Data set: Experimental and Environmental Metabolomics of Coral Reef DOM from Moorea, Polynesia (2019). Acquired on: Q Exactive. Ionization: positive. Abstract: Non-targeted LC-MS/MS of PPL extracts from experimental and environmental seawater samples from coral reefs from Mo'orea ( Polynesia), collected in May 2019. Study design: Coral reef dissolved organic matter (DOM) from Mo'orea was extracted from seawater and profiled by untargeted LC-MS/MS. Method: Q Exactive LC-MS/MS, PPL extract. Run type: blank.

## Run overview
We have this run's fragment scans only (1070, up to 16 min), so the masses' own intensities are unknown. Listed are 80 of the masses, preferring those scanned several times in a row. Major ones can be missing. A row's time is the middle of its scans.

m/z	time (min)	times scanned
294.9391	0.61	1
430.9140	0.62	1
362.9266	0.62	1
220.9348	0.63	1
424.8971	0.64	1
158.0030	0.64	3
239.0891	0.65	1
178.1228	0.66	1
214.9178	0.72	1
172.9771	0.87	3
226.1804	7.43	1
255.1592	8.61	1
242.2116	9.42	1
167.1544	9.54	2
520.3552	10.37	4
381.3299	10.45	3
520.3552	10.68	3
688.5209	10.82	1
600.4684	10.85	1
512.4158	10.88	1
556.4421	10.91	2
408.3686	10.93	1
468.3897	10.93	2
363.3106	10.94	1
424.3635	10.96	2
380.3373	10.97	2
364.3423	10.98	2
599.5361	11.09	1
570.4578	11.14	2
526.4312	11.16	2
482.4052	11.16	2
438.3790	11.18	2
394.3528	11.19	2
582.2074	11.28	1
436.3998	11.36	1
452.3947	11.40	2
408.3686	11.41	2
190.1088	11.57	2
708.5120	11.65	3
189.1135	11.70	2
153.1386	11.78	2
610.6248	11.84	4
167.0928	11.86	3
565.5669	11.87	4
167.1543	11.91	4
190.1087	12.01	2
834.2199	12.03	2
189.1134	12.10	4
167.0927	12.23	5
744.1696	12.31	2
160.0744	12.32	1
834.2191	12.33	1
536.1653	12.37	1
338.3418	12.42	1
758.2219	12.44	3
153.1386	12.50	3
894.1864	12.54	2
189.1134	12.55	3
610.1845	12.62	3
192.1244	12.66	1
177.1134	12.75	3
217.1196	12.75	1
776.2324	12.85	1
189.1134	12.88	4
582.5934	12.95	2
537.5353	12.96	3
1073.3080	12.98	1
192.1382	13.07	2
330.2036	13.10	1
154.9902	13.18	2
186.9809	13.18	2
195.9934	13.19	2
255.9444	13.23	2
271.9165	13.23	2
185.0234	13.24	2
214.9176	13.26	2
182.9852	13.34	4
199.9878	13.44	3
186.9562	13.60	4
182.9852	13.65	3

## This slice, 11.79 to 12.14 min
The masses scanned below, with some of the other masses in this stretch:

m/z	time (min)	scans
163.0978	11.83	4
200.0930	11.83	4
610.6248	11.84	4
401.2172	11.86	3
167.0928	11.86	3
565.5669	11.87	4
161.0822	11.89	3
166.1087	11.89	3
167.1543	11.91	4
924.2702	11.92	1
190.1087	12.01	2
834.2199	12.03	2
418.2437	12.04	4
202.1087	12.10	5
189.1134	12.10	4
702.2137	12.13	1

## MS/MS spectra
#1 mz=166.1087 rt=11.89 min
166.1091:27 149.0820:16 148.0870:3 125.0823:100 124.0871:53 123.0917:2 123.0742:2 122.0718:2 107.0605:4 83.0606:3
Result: Ion formula probably C7H12N5+.
Fragment ions:
  166.1091: C7H12N5+ precursor
  149.0820: C7H9N4+
  125.0823: C5H9N4+
  124.0871: C6H10N3+

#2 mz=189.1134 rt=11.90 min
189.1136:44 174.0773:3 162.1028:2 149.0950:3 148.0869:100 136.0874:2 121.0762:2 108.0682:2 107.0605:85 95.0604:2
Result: Composition C10H13N4+; not identified further.
Fragment ions:
  189.1136: C10H13N4+ precursor
  148.0869: C8H10N3+
  107.0605: C6H7N2+

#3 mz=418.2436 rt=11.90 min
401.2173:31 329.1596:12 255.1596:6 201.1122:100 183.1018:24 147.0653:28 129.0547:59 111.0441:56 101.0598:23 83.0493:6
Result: Composition C20H36NO8+; not identified further.
Fragment ions:
  401.2173: C20H33O8+
  329.1596: C16H25O7+
  255.1596: C14H23O4+
  201.1122: C10H17O4+
  183.1018: C10H15O3+
  147.0653: C6H11O4+
  129.0547: C6H9O3+
  111.0441: C6H7O2+
  101.0598: C5H9O2+
  83.0493: C5H7O+

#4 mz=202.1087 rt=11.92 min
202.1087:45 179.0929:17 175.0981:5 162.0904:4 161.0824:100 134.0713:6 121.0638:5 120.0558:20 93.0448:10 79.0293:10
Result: Composition C10H12N5+; not identified further.
Fragment ions:
  202.1087: C10H12N5+ precursor
  175.0981: C9H11N4+
  161.0824: C8H9N4+
  134.0713: C7H8N3+
  120.0558: C6H6N3+
  93.0448: C5H5N2+
  79.0293: C4H3N2+

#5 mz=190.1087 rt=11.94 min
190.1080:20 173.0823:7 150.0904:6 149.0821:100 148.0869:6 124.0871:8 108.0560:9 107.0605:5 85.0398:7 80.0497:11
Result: Composition C9H12N5+; not identified further.
Fragment ions:
  190.1080: C9H12N5+ precursor
  173.0823: C9H9N4+
  149.0821: C7H9N4+
  148.0869: C8H10N3+
  124.0871: C6H10N3+
  108.0560: C5H6N3+
  107.0605: C6H7N2+
  80.0497: C5H6N+

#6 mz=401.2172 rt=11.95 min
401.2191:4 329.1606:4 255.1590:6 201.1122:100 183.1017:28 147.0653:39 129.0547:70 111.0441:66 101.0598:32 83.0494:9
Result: Composition C20H33O8+; not identified further. Class: Carboxylic acids and derivatives.
Fragment ions:
  401.2191: C20H33O8+ precursor
  255.1590: C14H23O4+
  201.1122: C10H17O4+
  183.1017: C10H15O3+
  147.0653: C6H11O4+
  129.0547: C6H9O3+
  111.0441: C6H7O2+
  101.0598: C5H9O2+
  83.0494: C5H7O+

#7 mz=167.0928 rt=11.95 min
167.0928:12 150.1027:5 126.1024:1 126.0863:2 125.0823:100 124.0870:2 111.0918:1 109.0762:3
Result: Ion C7H11N4O+, likely [M+H]+ of C7H10N4O; structure open. Class: Organonitrogen compounds.
Structure candidates for C7H10N4O [M+H]+, most likely first:
  CC(=O)Nc1nc(C)nc(C)n1 (in silico) (0.06)
  CC(=O)Nc1nnc(C)c(C)n1 (in silico) (0.05)
  N-[6-(methylamino)pyrimidin-4-yl]acetamide, CNc1cc(NC(C)=O)ncn1 (0.04)
  something else (0.85)
Fragment ions:
  167.0928: C7H11N4O+ precursor
  125.0823: C5H9N4+

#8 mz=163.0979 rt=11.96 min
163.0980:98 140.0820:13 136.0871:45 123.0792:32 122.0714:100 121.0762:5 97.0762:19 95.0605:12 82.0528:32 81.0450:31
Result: Composition C8H11N4+; not identified further.
Fragment ions:
  163.0980: C8H11N4+ precursor
  136.0871: C7H10N3+
  122.0714: C6H8N3+
  121.0762: C7H9N2+
  97.0762: C5H9N2+
  95.0605: C5H7N2+
  81.0450: C4H5N2+

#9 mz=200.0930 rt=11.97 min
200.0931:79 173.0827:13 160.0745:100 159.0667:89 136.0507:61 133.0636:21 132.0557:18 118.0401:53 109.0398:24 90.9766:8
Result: Composition C10H10N5+; not identified further.
Fragment ions:
  200.0931: C10H10N5+ precursor
  173.0827: C9H9N4+
  159.0667: C8H7N4+
  132.0557: C7H6N3+
  118.0401: C6H4N3+

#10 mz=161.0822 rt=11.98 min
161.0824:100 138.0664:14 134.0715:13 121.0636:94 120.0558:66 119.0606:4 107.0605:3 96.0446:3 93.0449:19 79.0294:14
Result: Composition C8H9N4+; not identified further.
Fragment ions:
  161.0824: C8H9N4+ precursor
  134.0715: C7H8N3+
  120.0558: C6H6N3+
  93.0449: C5H5N2+
  79.0294: C4H3N2+

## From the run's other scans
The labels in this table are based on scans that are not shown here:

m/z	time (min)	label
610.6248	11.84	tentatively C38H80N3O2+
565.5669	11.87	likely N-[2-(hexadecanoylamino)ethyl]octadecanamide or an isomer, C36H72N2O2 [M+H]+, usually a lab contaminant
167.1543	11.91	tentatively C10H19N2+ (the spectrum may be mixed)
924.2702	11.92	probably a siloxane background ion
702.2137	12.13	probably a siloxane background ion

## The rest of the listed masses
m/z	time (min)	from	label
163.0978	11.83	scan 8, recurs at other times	C8H11N4+ (perhaps background, or a peak's tail)
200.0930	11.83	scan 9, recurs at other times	C10H10N5+ (perhaps background, or a peak's tail)
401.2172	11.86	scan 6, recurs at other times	C20H33O8+ (perhaps background, or a peak's tail)
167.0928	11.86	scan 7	probably C7H10N4O [M+H]+
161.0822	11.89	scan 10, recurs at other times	C8H9N4+ (perhaps background, or a peak's tail)
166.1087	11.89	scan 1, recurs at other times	tentatively C7H12N5+ (perhaps background, or a peak's tail)
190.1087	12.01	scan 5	C9H12N5+
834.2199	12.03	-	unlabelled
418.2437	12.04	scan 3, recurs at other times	C20H36NO8+ (perhaps background, or a peak's tail)
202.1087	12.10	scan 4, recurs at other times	C10H12N5+ (perhaps background, or a peak's tail)
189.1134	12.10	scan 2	C10H13N4+